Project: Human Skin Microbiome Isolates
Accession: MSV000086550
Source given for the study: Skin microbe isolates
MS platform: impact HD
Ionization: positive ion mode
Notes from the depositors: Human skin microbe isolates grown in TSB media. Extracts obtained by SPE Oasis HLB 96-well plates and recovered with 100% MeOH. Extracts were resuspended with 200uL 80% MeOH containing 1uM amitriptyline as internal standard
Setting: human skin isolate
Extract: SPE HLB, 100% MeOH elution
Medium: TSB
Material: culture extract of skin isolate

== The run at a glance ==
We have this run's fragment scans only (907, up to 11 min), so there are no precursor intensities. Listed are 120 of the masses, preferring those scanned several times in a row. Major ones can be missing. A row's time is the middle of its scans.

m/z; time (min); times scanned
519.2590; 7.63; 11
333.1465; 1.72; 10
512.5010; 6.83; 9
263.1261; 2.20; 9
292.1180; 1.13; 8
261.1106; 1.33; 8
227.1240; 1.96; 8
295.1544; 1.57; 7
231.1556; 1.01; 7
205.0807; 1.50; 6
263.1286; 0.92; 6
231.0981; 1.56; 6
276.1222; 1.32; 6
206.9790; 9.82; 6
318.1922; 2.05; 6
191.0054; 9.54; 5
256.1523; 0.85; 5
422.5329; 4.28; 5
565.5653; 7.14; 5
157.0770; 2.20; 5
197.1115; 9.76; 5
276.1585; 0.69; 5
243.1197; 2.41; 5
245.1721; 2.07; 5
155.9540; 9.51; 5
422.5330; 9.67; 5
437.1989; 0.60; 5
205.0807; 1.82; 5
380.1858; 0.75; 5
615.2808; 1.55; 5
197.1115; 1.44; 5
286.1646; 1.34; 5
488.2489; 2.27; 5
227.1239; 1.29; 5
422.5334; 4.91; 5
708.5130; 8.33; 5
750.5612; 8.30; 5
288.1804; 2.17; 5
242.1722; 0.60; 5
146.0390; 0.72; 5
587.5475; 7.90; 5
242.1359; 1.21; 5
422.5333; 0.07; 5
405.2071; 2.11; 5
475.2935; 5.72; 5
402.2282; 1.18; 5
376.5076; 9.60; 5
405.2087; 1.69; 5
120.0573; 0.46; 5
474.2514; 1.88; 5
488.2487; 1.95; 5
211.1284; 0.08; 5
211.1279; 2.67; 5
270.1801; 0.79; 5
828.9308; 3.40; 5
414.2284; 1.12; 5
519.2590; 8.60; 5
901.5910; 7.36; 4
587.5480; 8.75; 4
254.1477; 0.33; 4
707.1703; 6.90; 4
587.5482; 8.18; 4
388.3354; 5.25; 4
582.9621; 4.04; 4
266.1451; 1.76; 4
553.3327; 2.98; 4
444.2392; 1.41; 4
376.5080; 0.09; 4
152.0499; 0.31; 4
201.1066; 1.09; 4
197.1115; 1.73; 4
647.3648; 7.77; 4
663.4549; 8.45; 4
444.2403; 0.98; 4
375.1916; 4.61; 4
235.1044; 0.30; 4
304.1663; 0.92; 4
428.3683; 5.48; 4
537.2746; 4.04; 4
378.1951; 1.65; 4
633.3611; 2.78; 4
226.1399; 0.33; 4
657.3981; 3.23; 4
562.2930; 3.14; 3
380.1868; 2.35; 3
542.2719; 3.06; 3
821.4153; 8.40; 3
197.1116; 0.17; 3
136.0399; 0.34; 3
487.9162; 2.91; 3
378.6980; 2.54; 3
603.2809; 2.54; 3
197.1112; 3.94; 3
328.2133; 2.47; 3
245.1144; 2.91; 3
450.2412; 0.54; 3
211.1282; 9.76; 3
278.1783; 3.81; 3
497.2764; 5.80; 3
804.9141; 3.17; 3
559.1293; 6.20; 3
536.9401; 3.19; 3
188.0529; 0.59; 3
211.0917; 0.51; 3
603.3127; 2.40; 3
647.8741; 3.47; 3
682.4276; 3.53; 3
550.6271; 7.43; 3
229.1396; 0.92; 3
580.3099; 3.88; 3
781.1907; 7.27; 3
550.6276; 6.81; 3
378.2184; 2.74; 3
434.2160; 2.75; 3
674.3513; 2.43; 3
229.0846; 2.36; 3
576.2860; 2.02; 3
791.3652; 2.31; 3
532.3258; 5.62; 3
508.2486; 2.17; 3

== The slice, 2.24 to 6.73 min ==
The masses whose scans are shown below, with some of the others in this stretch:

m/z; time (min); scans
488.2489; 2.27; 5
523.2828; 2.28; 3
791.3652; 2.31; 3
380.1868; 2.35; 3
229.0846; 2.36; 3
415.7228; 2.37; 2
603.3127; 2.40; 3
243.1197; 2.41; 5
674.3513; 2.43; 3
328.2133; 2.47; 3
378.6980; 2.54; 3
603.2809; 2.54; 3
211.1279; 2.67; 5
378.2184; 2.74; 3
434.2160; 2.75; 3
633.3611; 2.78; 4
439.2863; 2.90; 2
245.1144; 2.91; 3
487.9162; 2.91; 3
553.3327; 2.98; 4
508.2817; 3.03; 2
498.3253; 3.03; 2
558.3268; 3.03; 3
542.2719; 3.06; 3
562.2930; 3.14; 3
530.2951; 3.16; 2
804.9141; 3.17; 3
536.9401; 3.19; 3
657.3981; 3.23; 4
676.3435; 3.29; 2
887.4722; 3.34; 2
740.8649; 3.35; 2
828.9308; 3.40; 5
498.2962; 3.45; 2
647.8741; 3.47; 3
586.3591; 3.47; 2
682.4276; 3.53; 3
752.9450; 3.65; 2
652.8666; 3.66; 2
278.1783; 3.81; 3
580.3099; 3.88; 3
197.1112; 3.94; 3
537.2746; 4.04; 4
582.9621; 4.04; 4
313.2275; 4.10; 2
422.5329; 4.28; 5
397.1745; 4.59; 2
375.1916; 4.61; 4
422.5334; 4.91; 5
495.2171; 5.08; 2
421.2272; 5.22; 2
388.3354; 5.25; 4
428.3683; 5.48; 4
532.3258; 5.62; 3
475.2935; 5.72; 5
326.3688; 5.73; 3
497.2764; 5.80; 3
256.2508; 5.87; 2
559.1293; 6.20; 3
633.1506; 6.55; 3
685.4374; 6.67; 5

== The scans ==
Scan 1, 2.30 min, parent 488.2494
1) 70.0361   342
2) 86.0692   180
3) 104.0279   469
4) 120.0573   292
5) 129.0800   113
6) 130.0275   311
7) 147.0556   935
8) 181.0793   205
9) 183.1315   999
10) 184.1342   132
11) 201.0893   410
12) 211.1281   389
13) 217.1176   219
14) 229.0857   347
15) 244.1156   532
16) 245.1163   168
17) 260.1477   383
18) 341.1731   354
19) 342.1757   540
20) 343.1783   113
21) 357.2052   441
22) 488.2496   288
No annotation.

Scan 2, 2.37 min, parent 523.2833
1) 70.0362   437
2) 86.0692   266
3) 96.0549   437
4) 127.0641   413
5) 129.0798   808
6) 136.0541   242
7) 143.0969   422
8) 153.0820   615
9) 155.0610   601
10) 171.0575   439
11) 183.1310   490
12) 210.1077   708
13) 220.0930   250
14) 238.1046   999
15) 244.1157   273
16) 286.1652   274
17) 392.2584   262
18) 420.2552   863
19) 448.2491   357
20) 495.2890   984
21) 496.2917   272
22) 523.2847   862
Losses from the precursor: C2H5NO2 to 448.2491.

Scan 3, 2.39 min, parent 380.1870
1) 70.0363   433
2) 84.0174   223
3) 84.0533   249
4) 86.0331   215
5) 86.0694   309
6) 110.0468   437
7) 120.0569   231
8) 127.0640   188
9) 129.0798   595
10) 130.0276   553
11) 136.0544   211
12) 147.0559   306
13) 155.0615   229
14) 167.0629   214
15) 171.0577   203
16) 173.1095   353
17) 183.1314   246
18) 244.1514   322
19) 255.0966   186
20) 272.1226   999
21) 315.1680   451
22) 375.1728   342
Unknown.

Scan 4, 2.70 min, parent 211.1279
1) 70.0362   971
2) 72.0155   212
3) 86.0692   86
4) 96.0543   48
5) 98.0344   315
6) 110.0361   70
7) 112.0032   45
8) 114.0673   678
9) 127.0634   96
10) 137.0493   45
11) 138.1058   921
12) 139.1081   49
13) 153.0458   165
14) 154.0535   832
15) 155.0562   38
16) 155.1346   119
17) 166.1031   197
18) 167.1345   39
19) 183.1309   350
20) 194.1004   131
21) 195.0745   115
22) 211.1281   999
Losses from the precursor: NH3 to 194.1004. Fragments with one fitting formula: 98.0344 C3H4N3O+.

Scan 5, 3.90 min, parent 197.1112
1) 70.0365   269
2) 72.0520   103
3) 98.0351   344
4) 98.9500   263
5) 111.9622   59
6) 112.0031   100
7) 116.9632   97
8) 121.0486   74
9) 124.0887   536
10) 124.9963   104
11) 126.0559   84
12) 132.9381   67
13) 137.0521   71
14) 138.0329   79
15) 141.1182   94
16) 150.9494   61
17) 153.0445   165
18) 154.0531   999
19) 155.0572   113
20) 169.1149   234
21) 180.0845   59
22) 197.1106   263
Losses from the precursor: CO to 169.1149.

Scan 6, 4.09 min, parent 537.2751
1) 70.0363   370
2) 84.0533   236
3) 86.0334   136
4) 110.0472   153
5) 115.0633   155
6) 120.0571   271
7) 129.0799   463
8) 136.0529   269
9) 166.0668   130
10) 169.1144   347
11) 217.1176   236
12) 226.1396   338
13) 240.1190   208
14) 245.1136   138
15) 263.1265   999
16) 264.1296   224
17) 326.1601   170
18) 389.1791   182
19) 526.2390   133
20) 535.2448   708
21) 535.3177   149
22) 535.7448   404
Unknown.

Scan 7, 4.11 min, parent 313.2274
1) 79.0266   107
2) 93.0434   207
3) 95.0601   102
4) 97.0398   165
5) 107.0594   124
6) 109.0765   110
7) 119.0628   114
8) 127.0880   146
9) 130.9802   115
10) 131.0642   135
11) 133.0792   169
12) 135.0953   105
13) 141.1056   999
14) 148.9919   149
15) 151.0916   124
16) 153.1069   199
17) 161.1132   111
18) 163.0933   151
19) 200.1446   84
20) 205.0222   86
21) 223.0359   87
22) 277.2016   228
Fragments with one fitting formula: 109.0765 C6H9N2+, 97.0398 C4H5N2O+, 95.0601 C5H7N2+.

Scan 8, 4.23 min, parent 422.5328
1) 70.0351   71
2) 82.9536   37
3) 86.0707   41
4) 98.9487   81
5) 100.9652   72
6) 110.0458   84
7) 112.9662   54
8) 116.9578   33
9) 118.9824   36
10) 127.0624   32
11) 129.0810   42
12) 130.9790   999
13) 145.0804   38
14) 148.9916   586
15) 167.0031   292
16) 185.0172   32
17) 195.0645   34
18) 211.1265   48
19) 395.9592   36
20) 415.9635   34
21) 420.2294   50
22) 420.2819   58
Reads as inorganic or metal-containing ion.

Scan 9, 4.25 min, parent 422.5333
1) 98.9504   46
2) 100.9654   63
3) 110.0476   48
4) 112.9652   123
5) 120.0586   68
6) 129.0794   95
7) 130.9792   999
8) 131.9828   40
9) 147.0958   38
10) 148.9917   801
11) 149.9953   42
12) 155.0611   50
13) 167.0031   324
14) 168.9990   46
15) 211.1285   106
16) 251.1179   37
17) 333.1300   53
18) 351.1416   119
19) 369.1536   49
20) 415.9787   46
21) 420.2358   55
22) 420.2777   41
Reads as inorganic or metal-containing ion.

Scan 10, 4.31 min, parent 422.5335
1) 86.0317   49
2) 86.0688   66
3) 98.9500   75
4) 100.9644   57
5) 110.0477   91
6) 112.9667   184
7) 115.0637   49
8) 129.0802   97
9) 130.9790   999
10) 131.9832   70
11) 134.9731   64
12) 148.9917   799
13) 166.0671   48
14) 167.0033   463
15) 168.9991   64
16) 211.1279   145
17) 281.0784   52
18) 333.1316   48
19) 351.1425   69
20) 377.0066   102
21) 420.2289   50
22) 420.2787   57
Reads as inorganic or metal-containing ion.

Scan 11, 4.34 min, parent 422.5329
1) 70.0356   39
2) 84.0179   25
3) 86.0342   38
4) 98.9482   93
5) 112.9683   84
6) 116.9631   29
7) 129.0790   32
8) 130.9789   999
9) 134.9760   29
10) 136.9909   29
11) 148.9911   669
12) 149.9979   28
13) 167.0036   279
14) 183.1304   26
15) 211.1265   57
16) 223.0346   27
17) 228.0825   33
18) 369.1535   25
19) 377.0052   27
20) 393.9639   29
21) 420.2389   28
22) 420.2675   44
Reads as inorganic or metal-containing ion.

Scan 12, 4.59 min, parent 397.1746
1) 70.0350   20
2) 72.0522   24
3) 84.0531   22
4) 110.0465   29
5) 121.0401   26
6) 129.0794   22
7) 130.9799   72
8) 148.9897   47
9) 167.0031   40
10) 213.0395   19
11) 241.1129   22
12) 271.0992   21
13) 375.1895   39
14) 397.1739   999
Ion formula probably C20H26N2NaO5+. This scan alone may not settle the call.

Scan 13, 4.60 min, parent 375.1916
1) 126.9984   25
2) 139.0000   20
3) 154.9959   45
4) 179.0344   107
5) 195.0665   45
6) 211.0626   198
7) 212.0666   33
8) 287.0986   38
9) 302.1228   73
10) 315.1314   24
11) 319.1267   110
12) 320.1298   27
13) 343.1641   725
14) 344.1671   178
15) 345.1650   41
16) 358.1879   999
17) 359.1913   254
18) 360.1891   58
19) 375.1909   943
Ion formula probably C20H27N2O5+. This ion alone may not settle the call.
Peaks:
- 179.0344 C9H7O4+
- 211.0626 C13H9NO2+•
- 343.1641 C19H23N2O4+ loss of CH4O
- 358.1879 C20H26N2O4+•
- 375.1909 C20H27N2O5+ precursor

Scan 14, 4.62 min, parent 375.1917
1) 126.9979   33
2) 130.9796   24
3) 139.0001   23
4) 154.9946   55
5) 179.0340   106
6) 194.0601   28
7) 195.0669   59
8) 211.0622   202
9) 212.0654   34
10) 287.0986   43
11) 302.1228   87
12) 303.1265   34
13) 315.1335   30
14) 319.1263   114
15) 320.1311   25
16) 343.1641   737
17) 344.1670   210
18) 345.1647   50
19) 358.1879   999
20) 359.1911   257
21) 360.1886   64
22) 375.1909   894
Ion formula probably C20H27N2O5+. This ion alone may not settle the call.
Peaks:
- 179.0340 C9H7O4+
- 211.0622 C13H9NO2+•
- 343.1641 C19H23N2O4+ loss of CH4O
- 358.1879 C20H26N2O4+•
- 375.1909 C20H27N2O5+ precursor

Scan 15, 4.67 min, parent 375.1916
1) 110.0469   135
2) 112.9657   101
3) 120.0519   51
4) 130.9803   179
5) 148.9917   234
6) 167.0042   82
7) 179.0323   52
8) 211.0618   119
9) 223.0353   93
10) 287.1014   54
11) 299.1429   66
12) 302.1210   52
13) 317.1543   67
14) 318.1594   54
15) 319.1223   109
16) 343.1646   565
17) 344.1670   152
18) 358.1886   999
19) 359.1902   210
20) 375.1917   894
Ion formula probably C20H27N2O5+. This ion alone may not settle the call.
Peaks:
- 110.0469 C5H6N2O+•
- 223.0353 C9H7N2O5+
- 343.1646 C19H23N2O4+ loss of CH4O
- 358.1886 C20H26N2O4+•
- 375.1917 C20H27N2O5+ precursor

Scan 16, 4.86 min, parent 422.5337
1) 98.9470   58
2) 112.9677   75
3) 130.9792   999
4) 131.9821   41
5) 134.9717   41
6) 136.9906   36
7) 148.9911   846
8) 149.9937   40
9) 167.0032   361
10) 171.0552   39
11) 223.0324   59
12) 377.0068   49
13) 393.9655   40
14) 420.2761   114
Reads as inorganic or metal-containing ion.

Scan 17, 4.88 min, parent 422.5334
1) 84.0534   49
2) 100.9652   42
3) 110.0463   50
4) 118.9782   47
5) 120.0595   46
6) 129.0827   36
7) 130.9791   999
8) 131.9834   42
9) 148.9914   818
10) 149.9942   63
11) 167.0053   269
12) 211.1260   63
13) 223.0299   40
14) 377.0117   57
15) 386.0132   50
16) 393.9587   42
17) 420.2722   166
Reads as inorganic or metal-containing ion.

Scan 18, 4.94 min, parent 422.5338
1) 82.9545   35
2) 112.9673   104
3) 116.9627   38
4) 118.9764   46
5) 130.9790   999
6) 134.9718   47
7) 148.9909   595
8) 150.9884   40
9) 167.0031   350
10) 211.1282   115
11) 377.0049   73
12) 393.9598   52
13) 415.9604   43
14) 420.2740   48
Reads as inorganic or metal-containing ion.

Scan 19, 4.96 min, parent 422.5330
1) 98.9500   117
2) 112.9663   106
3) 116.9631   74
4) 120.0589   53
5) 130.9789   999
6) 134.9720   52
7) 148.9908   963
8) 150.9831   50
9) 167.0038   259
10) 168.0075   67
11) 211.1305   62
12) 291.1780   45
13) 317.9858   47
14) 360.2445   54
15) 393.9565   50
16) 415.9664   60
Reads as inorganic or metal-containing ion.

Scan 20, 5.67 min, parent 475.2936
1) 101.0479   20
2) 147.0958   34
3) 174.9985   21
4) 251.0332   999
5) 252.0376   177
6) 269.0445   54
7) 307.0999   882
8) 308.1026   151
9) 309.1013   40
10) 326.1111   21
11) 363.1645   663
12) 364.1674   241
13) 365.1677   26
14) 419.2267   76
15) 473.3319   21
Ion formula probably C26H35N8O+. This ion alone may not settle the call.

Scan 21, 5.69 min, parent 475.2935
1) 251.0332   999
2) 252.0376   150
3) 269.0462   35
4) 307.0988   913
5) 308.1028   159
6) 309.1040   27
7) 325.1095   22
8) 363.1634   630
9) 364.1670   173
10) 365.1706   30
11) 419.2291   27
Ion formula probably C26H35N8O+. This ion alone may not settle the call. Much of the strong signal is not assigned to this ion.

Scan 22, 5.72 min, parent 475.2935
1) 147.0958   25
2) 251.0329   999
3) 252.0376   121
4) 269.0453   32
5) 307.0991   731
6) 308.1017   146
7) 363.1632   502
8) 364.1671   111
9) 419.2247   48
Ion formula probably C26H35N8O+. This ion alone may not settle the call. Much of the strong signal is not assigned to this ion.

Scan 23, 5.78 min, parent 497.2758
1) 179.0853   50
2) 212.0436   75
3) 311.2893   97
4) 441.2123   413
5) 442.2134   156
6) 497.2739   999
Ion formula probably C27H37N4O5+. This scan alone may not settle the call.
Peaks:
- 179.0853 C14H11+
- 212.0436 C8H8N2O5+•
- 441.2123 C23H29N4O5+ loss of C4H8
- 497.2739 C27H37N4O5+ precursor

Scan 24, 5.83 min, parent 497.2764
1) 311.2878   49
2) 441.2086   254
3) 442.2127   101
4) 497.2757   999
Ion formula probably C27H37N4O5+. This scan alone may not settle the call.

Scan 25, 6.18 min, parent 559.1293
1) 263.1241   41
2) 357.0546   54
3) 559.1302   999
Ion formula probably C26H25ClN6NaO3S+. This scan alone may not settle the call.
Structure candidates for C26H25ClN6O3S [M+Na]+, most likely first:
- 8% N#CCCN(C1CCCC1)S(=O)(=O)c1ccc(Nc2ncc3c(n2)-c2ccc(Cl)cc2NC(=O)C3)cc1
- 3% [C-]#[N+]CCN(C1CCCC1)S(=O)(=O)c1ccc(Nc2ncc3c(n2)-c2ccc(Cl)cc2NC(=O)C3)cc1
- 89% none of these

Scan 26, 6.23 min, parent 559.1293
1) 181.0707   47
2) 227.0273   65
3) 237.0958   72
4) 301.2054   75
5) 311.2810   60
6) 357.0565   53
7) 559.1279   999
Ion formula probably C26H25ClN6NaO3S+. This scan alone may not settle the call.
Peaks:
- 237.0958 C8H14N4NaO3+
- 559.1279 C26H25ClN6NaO3S+ precursor
Structure candidates for C26H25ClN6O3S [M+Na]+, most likely first:
- 8% N#CCCN(C1CCCC1)S(=O)(=O)c1ccc(Nc2ncc3c(n2)-c2ccc(Cl)cc2NC(=O)C3)cc1
- 3% [C-]#[N+]CCN(C1CCCC1)S(=O)(=O)c1ccc(Nc2ncc3c(n2)-c2ccc(Cl)cc2NC(=O)C3)cc1
- 89% none of these

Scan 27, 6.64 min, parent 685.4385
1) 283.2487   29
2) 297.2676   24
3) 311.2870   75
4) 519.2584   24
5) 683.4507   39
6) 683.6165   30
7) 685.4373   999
Ion formula probably C42H63NaO4P+. This scan alone may not settle the call.

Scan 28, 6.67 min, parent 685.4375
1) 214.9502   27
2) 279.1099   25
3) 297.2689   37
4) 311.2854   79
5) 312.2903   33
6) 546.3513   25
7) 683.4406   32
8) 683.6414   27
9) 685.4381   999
Ion formula probably C42H63NaO4P+. This scan alone may not settle the call.

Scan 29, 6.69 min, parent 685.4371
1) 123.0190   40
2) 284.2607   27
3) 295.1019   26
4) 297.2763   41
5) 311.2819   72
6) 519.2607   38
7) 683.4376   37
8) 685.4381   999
Ion formula probably C42H63NaO4P+. This scan alone may not settle the call.

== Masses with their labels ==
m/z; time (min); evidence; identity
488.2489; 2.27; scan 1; unassigned
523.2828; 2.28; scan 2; unassigned
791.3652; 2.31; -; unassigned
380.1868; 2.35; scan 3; unassigned
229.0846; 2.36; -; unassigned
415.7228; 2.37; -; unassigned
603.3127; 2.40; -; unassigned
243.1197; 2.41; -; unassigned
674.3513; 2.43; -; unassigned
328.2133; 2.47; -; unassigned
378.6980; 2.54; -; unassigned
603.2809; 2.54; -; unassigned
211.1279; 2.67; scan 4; unassigned
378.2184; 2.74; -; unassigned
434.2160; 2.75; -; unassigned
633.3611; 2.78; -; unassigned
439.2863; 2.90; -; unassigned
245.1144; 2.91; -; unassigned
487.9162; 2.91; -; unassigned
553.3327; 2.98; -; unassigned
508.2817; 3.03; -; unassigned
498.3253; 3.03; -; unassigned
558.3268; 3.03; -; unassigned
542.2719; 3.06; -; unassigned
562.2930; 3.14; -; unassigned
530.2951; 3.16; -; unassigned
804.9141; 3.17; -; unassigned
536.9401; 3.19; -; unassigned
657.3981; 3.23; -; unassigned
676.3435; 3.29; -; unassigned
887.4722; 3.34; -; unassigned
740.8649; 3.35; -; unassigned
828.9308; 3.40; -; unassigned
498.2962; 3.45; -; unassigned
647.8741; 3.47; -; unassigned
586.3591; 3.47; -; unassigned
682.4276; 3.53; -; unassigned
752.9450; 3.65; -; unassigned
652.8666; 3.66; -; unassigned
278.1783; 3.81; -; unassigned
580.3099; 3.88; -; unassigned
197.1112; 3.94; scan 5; unassigned
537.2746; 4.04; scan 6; unassigned
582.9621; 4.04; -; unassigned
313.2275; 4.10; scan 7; unassigned
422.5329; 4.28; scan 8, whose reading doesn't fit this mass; unassigned
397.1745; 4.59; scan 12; tentatively C20H26N2NaO5+
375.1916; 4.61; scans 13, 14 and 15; tentatively C20H27N2O5+
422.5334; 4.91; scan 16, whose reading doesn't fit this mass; unassigned
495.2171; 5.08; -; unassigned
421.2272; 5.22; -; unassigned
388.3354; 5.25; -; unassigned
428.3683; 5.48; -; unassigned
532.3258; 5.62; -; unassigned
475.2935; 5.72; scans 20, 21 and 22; tentatively C26H35N8O+
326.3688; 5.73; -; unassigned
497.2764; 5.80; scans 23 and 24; tentatively C27H37N4O5+
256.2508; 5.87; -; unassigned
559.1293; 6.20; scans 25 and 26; tentatively C26H25ClN6NaO3S+
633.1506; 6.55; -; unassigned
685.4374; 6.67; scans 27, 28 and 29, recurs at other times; tentatively C42H63NaO4P+ (perhaps background, or a peak's tail)